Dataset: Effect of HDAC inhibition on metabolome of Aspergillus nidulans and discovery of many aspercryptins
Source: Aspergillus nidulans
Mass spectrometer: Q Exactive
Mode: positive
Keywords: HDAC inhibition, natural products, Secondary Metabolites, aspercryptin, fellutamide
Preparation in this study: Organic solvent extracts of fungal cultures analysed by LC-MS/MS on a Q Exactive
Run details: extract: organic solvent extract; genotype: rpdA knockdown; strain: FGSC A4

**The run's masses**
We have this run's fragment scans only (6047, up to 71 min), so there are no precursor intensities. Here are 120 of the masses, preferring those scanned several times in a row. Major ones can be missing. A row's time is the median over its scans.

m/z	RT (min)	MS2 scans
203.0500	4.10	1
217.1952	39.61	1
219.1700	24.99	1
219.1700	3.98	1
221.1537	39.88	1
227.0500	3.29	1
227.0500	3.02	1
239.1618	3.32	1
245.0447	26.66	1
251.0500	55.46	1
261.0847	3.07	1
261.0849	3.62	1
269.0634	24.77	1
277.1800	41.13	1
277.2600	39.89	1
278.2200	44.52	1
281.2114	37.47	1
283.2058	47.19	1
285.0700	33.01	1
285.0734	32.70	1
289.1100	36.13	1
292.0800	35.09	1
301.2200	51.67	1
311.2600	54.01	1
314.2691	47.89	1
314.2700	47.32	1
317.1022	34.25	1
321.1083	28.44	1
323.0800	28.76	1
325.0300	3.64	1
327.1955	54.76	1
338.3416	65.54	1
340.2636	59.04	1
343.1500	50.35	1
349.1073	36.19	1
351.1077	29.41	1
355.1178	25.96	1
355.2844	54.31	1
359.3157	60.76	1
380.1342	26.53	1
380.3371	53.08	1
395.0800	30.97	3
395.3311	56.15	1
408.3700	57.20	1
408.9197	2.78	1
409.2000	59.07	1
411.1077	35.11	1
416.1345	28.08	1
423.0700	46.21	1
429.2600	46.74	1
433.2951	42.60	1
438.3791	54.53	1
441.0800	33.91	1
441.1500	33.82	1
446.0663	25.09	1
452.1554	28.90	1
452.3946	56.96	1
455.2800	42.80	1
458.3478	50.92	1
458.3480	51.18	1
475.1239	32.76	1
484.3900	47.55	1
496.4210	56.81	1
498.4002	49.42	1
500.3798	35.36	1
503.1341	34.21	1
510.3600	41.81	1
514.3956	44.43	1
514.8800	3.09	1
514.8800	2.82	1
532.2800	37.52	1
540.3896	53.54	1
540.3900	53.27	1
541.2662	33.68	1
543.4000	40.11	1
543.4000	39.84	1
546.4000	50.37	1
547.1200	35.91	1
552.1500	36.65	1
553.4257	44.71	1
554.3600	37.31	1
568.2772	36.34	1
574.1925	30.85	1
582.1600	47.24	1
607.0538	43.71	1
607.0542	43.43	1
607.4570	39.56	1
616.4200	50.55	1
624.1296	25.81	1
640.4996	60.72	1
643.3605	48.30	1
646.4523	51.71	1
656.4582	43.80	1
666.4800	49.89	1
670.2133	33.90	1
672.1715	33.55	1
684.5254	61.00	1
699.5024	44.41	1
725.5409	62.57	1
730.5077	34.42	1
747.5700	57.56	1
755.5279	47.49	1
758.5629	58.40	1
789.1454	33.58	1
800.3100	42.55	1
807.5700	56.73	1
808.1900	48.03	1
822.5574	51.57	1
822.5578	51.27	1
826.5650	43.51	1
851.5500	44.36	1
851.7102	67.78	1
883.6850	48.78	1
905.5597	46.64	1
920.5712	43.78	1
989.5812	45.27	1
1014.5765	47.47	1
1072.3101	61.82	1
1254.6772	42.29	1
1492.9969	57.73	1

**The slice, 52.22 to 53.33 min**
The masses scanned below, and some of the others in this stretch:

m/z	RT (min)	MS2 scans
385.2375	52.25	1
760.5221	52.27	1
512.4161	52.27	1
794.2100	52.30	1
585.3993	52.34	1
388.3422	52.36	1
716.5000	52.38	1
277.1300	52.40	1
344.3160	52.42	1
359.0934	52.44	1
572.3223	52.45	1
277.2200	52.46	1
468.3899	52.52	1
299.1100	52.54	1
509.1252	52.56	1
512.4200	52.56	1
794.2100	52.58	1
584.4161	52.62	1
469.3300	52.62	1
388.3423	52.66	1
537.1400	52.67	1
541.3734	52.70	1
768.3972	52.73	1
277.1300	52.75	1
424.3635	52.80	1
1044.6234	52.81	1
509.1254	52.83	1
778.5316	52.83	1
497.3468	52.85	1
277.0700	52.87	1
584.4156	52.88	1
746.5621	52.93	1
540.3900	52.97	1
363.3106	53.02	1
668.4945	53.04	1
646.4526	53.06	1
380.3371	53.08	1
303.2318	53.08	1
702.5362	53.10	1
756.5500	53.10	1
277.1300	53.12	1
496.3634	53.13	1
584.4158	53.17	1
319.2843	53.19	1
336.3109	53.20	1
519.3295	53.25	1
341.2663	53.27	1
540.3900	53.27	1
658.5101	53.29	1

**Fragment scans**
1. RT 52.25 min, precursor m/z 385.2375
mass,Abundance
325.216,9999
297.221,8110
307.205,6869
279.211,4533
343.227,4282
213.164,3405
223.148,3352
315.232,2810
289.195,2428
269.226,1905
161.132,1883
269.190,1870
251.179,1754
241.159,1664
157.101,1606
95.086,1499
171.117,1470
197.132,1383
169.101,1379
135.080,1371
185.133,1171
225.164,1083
The ion is C24H33O4+.

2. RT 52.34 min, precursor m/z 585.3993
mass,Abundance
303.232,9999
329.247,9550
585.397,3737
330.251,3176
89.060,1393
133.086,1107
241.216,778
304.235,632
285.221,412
Tentative composition C30H58NaO9+. Another ion of the same compound would help confirm this.

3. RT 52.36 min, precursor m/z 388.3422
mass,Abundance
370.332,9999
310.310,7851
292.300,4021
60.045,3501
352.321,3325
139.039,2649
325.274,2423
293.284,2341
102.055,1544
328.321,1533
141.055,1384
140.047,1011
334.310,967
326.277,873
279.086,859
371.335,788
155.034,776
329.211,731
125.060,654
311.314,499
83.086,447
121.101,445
A weak lead: Cer 22:0;O3, C22H45NO4, [M+H]+.
Peaks:
  m/z 370.332 C22H44NO3+ (loss of H2O)
  m/z 352.321 C22H42NO2+ (loss of 2 H2O)
  m/z 334.310 C22H40NO+ (loss of 3 H2O)
  m/z 328.321 C20H42NO2+ (loss of C2H4O2)
  m/z 325.274 C20H37O3+
  m/z 293.284 C20H37O+
  m/z 292.300 C20H38N+
  m/z 141.055 C7H9O3+
  m/z 125.060 C7H9O2+
  m/z 121.101 C9H13+
  m/z 102.055 C4H8NO2+
  m/z 83.086 C6H11+
  m/z 60.045 C2H6NO+

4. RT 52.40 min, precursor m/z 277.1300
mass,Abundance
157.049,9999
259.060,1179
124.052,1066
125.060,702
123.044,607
Tentatively Triethyl citrate, CCOC(=O)CC(O)(CC(=O)OCC)C(=O)OCC or a related isomer (C12H20O7, [M+H]+).
Peaks:
  m/z 157.049 C7H9O4+
  m/z 125.060 C7H9O2+
  m/z 124.052 C7H8O2+•
  m/z 123.044 C7H7O2+

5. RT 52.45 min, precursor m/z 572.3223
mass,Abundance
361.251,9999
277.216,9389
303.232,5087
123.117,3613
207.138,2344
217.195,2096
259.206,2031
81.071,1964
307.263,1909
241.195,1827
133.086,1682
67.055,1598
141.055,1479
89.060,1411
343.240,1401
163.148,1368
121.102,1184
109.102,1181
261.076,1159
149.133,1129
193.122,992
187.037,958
Tentative composition C32H46NO8+.
Peaks:
  m/z 307.263 C20H35O2+
  m/z 303.232 C20H31O2+
  m/z 277.216 C18H29O2+
  m/z 261.076 C14H13O5+
  m/z 259.206 C18H27O+
  m/z 241.195 C18H25+
  m/z 217.195 C16H25+
  m/z 207.138 C13H19O2+
  m/z 193.122 C12H17O2+
  m/z 163.148 C12H19+
  m/z 149.133 C11H17+
  m/z 141.055 C7H9O3+
  m/z 123.117 C9H15+
  m/z 121.102 C9H13+
  m/z 109.102 C8H13+
  m/z 81.071 C6H9+
  m/z 67.055 C5H7+

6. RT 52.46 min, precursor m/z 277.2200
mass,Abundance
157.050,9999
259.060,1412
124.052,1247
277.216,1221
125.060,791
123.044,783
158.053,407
No confident match or formula.

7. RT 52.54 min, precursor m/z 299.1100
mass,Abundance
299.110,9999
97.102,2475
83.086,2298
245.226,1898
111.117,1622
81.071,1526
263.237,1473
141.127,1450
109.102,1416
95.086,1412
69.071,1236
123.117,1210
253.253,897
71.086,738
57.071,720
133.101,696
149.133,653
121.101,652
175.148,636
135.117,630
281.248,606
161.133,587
Tentatively Triethyl citrate, CCOC(=O)CC(O)(CC(=O)OCC)C(=O)OCC (C12H20O7, [M+Na]+).
Structure candidates for C12H20O7 [M+Na]+, most likely first:
  Triethyl citrate, CCOC(=O)CC(O)(CC(=O)OCC)C(=O)OCC 65%
  not listed 35%
Peaks:
  m/z 299.110 C12H20NaO7+ (precursor)
  m/z 141.127 C9H17O+
  m/z 135.117 C10H15+
  m/z 133.101 C10H13+
  m/z 123.117 C9H15+
  m/z 121.101 C9H13+
  m/z 111.117 C8H15+
  m/z 109.102 C8H13+
  m/z 97.102 C7H13+
  m/z 95.086 C7H11+
  m/z 83.086 C6H11+
  m/z 81.071 C6H9+
  m/z 71.086 C5H11+
  m/z 69.071 C5H9+
  m/z 57.071 C4H9+

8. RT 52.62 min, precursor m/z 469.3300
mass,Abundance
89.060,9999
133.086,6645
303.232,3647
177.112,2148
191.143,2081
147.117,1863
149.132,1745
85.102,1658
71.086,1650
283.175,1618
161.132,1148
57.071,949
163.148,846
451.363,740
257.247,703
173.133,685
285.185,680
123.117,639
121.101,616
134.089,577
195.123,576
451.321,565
Low-mass fragments fit 173.133 C13H17+, 161.132 C12H17+, 149.132 C11H17+, 147.117 C11H15+, 133.086 C6H13O3+, 123.117 C9H15+, 121.101 C9H13+, 89.060 C4H9O2+, 85.102 C6H13+, 71.086 C5H11+. Possible markers: 133.086 (polyethylene glycol unit), 89.060 (polyethylene glycol unit).

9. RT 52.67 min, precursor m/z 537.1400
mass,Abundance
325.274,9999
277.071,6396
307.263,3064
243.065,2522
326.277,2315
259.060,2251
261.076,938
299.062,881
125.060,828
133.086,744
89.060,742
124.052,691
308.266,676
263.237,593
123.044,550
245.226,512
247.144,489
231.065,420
Ion C28H25O11+, likely [M+H]+ of C28H24O11; structure open. Much of the strong signal is not assigned to this ion.

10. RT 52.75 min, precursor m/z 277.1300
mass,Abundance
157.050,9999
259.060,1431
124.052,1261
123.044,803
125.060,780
Tentatively Triethyl citrate, CCOC(=O)CC(O)(CC(=O)OCC)C(=O)OCC or a related isomer (C12H20O7, [M+H]+).
Peaks:
  m/z 157.050 C7H9O4+
  m/z 125.060 C7H9O2+
  m/z 124.052 C7H8O2+•
  m/z 123.044 C7H7O2+

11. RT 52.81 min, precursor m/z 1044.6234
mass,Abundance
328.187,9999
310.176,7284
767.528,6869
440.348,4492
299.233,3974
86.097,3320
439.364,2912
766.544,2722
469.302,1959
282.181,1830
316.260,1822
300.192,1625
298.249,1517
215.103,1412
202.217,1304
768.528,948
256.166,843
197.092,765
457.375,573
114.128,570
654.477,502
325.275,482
Low-mass fragments fit 114.128 C7H16N+, 86.097 C5H12N+. Possible markers: 86.097 (leucine or isoleucine immonium).

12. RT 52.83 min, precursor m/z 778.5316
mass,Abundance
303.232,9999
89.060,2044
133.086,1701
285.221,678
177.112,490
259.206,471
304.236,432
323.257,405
Low-mass fragments fit 133.086 C6H13O3+, 89.060 C4H9O2+. Possible markers: 133.086 (polyethylene glycol unit), 89.060 (polyethylene glycol unit).

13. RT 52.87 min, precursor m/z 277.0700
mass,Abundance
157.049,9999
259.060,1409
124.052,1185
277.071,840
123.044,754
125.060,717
Tentative composition C14H13O6+.
Peaks:
  m/z 277.071 C14H13O6+ (precursor)
  m/z 259.060 C14H11O5+ (loss of H2O)
  m/z 157.049 C7H9O4+
  m/z 125.060 C7H9O2+
  m/z 124.052 C7H8O2+•
  m/z 123.044 C7H7O2+

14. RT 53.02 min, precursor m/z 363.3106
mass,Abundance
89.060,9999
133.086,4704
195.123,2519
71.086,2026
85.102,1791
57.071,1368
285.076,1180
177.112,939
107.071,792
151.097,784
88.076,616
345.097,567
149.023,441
Tentative: 3,6,9,12-Tetraoxatetracosan-1-ol (C20H42O5, [M+H]+), CCCCCCCCCCCCOCCOCCOCCOCCO, or a close isomer. Chain isomers are possible.
Peaks:
  m/z 195.123 C8H19O5+
  m/z 151.097 C6H15O4+
  m/z 107.071 C4H11O3+
  m/z 85.102 C6H13+
  m/z 71.086 C5H11+
  m/z 57.071 C4H9+

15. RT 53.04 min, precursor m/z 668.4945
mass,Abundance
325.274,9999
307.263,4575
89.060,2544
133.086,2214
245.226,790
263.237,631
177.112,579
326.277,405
Ion C34H70NO11+, likely [M+NH4]+ of C34H66O11; structure open.
Peaks:
  m/z 325.274 C20H37O3+
  m/z 307.263 C20H35O2+
  m/z 263.237 C18H31O+
  m/z 245.226 C18H29+
  m/z 177.112 C8H17O4+
  m/z 133.086 C6H13O3+
  m/z 89.060 C4H9O2+

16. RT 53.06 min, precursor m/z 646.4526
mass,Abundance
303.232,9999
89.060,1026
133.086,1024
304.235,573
Ion C34H64NO10+, likely [M+NH4]+ of C34H60O10; structure open.

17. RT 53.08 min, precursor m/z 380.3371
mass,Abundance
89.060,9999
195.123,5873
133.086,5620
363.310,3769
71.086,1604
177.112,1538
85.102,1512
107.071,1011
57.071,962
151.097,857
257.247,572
Appears at about the same time as scan 14, and together they fit one molecule, C20H42O5, as [M+H]+ there and [M+NH4]+ here. Likely 3,6,9,12-Tetraoxatetracosan-1-ol, CCCCCCCCCCCCOCCOCCOCCOCCO or a close isomer (C20H42O5, [M+NH4]+).
Peaks:
  m/z 195.123 C8H19O5+
  m/z 151.097 C6H15O4+
  m/z 107.071 C4H11O3+
  m/z 85.102 C6H13+
  m/z 71.086 C5H11+
  m/z 57.071 C4H9+

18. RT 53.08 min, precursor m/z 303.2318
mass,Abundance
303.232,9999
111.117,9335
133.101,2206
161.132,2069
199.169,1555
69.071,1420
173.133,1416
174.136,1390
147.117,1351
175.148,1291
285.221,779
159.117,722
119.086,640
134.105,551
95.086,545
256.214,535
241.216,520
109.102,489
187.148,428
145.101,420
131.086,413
The ion is C20H31O2+.
Peaks:
  m/z 303.232 C20H31O2+ (precursor)
  m/z 199.169 C12H23O2+
  m/z 187.148 C14H19+
  m/z 175.148 C13H19+
  m/z 173.133 C13H17+
  m/z 161.132 C12H17+
  m/z 159.117 C12H15+
  m/z 147.117 C11H15+
  m/z 145.101 C11H13+
  m/z 133.101 C10H13+
  m/z 131.086 C10H11+
  m/z 119.086 C9H11+
  m/z 111.117 C8H15+
  m/z 109.102 C8H13+
  m/z 95.086 C7H11+
  m/z 69.071 C5H9+

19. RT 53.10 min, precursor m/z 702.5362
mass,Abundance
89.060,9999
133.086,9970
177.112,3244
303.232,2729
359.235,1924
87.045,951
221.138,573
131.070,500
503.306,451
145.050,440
Tentative composition C35H76NO12+.
Structure candidates for C35H72O12 [M+NH4]+, most likely first:
  CCCCCCCCCCCCCOCCOCCOCCOCCOCCOCCOCCOCCOCCOCCOCCO 41%
  not listed 59%
Peaks:
  m/z 503.306 C22H47O12+
  m/z 303.232 C20H31O2+
  m/z 221.138 C10H21O5+
  m/z 177.112 C8H17O4+
  m/z 145.050 C6H9O4+
  m/z 133.086 C6H13O3+
  m/z 131.070 C6H11O3+
  m/z 89.060 C4H9O2+
  m/z 87.045 C4H7O2+

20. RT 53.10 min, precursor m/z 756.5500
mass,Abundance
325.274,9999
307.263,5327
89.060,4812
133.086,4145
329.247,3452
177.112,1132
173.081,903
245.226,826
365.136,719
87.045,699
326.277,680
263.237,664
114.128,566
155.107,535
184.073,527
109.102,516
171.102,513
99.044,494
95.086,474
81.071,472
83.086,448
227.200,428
Low-mass fragments fit 133.086 C6H13O3+, 114.128 C7H16N+, 109.102 C8H13+, 89.060 C4H9O2+, 87.045 C4H7O2+. Possible markers: 133.086 (polyethylene glycol unit), 89.060 (polyethylene glycol unit).

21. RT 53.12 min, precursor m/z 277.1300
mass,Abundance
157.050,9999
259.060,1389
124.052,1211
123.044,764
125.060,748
Tentatively Triethyl citrate, CCOC(=O)CC(O)(CC(=O)OCC)C(=O)OCC or a related isomer (C12H20O7, [M+H]+).
Peaks:
  m/z 157.050 C7H9O4+
  m/z 125.060 C7H9O2+
  m/z 124.052 C7H8O2+•
  m/z 123.044 C7H7O2+

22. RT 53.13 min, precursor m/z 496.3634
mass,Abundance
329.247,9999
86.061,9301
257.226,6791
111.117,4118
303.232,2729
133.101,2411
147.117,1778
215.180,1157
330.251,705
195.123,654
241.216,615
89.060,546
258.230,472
The ion is C28H50NO6+.
Peaks:
  m/z 303.232 C20H31O2+
  m/z 257.226 C19H29+
  m/z 241.216 C15H29O2+
  m/z 215.180 C16H23+
  m/z 195.123 C8H19O5+
  m/z 147.117 C11H15+
  m/z 133.101 C10H13+
  m/z 111.117 C8H15+

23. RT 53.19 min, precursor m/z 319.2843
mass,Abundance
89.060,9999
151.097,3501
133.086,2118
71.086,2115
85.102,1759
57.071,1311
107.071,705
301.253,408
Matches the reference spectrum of Triethylene Glycol Monododecyl Ether. Formula C18H38O4, ion [M+H]+, structure CCCCCCCCCCCCOCCOCCOCCO. Chain, branch and double-bond positions are not determined.
Peaks:
  m/z 151.097 C6H15O4+
  m/z 107.071 C4H11O3+
  m/z 85.102 C6H13+
  m/z 71.086 C5H11+
  m/z 57.071 C4H9+

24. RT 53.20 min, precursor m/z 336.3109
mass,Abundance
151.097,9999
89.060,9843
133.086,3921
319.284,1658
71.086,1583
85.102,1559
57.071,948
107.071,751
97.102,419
Elutes with scan 23, and together they fit one molecule, C18H38O4, as [M+H]+ there and [M+NH4]+ here. Likely Triethylene Glycol Monododecyl Ether, CCCCCCCCCCCCOCCOCCOCCO or a close isomer (C18H38O4, [M+NH4]+). Likely class: Organooxygen compounds.
Peaks:
  m/z 151.097 C6H15O4+
  m/z 107.071 C4H11O3+
  m/z 97.102 C7H13+
  m/z 85.102 C6H13+
  m/z 71.086 C5H11+
  m/z 57.071 C4H9+

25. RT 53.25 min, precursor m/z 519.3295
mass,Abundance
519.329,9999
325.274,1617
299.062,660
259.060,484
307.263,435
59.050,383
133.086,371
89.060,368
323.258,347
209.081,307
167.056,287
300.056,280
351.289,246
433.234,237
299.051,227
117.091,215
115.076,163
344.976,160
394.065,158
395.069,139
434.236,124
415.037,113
Tentative composition C28H48NaO7+.
Peaks:
  m/z 519.329 C28H48NaO7+ (precursor)
  m/z 325.274 C20H37O3+
  m/z 323.258 C20H35O3+
  m/z 307.263 C20H35O2+
  m/z 209.081 C11H13O4+
  m/z 167.056 C5H11O6+
  m/z 117.091 C6H13O2+
  m/z 115.076 C6H11O2+
  m/z 59.050 C3H7O+

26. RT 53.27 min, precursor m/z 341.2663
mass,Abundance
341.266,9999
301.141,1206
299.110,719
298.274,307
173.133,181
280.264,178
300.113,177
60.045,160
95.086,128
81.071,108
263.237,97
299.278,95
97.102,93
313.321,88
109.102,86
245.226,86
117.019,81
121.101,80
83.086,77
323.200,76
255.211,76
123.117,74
Comes out with scan 23, and the two masses fit one molecule, C18H38O4, as [M+H]+ there and [M+Na]+ here. So this ion is probably C18H38NaO4+.

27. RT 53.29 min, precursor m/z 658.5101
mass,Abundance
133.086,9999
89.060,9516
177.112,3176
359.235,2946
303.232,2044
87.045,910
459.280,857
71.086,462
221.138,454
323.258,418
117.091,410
Ion C33H72NO11+, likely [M+NH4]+ of C33H68O11; structure open.
Structure candidates for C33H68O11 [M+NH4]+, most likely first:
  C13-Alcohol-10-ethoxylate, CCCCCCCCCCCCCOCCOCCOCCOCCOCCOCCOCCOCCOCCOCCO 22%
  CCCCCCCCCCCC(C)OCCOCCOCCOCCOCCOCCOCCOCCOCCOCCO 20%
  CC(C)CCCCCCCCCCOCCOCCOCCOCCOCCOCCOCCOCCOCCOCCO 5%
  not listed 53%
Peaks:
  m/z 459.280 C20H43O11+
  m/z 303.232 C20H31O2+
  m/z 221.138 C10H21O5+
  m/z 177.112 C8H17O4+
  m/z 133.086 C6H13O3+
  m/z 117.091 C6H13O2+
  m/z 89.060 C4H9O2+
  m/z 87.045 C4H7O2+
  m/z 71.086 C5H11+

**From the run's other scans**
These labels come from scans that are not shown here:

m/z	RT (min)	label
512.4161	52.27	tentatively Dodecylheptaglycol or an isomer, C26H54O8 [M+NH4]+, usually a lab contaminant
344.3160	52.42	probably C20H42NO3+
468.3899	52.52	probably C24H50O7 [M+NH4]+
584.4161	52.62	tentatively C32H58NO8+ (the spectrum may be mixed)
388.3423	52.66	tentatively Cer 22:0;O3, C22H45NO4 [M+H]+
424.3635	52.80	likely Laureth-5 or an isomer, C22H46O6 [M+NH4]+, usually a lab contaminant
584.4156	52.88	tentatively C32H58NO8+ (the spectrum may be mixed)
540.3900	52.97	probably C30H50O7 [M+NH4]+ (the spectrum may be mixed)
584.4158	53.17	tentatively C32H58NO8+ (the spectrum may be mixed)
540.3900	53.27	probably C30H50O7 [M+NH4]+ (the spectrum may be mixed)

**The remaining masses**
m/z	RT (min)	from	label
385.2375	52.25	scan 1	probably C24H33O4+
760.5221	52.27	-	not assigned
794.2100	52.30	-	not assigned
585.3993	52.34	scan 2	tentatively C30H58NaO9+
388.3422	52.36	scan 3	tentatively Cer 22:0;O3, C22H45NO4 [M+H]+
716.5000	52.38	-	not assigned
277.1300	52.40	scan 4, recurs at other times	tentatively Triethyl citrate or an isomer, C12H20O7 [M+H]+, usually a lab contaminant (perhaps background, or a peak's tail)
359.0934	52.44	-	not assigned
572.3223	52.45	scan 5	tentatively C32H46NO8+
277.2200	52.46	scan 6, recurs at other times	not assigned (perhaps background, or a peak's tail)
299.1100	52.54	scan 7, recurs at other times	tentatively Triethyl citrate, C12H20O7 [M+Na]+, usually a lab contaminant (perhaps background, or a peak's tail)
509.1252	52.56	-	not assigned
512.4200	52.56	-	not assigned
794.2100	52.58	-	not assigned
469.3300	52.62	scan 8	not assigned
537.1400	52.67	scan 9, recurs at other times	probably C28H24O11 [M+H]+ (the spectrum may be mixed) (perhaps background, or a peak's tail)
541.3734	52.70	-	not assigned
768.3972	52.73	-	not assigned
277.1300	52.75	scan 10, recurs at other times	tentatively Triethyl citrate or an isomer, C12H20O7 [M+H]+, usually a lab contaminant (perhaps background, or a peak's tail)
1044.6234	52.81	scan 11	not assigned
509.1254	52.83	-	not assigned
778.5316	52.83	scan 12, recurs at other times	not assigned (perhaps background, or a peak's tail)
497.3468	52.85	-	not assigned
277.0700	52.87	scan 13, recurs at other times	tentatively C14H13O6+ (perhaps background, or a peak's tail)
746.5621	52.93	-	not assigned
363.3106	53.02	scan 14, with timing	probably [M+H]+ of the molecule that gives 380.3371 (likely 3,6,9,12-Tetraoxatetracosan-1-ol or an isomer), usually a lab contaminant
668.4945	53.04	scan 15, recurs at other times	probably C34H66O11 [M+NH4]+ (perhaps background, or a peak's tail)
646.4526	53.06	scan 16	probably C34H60O10 [M+NH4]+
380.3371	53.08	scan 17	likely 3,6,9,12-Tetraoxatetracosan-1-ol or an isomer, C20H42O5 [M+NH4]+, usually a lab contaminant
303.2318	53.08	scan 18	C20H31O2+
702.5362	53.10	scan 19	tentatively C35H76NO12+
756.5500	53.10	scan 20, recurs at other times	not assigned (perhaps background, or a peak's tail)
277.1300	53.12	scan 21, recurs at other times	tentatively Triethyl citrate or an isomer, C12H20O7 [M+H]+, usually a lab contaminant (perhaps background, or a peak's tail)
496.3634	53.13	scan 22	C28H50NO6+
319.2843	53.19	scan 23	putatively Triethylene Glycol Monododecyl Ether or an isomer, C18H38O4 [M+H]+, usually a lab contaminant
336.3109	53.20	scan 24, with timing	probably [M+NH4]+ of the molecule that gives 319.2843 (putatively Triethylene Glycol Monododecyl Ether or an isomer), usually a lab contaminant
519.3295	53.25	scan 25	tentatively C28H48NaO7+
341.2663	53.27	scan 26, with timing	probably [M+Na]+ of the molecule that gives 319.2843 (putatively Triethylene Glycol Monododecyl Ether or an isomer), usually a lab contaminant
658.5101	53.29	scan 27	probably C33H68O11 [M+NH4]+

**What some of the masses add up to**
- At 53.08 min, 2 masses probably come from one molecule, likely 3,6,9,12-Tetraoxatetracosan-1-ol or an isomer (C20H42O5), usually a lab contaminant: 380.3371 [M+NH4]+ and 363.3106 [M+H]+.
- At 53.19 min, 3 masses probably come from one molecule, putatively Triethylene Glycol Monododecyl Ether or an isomer (C18H38O4), usually a lab contaminant: 319.2843 [M+H]+, 341.2663 [M+Na]+ and 336.3109 [M+NH4]+.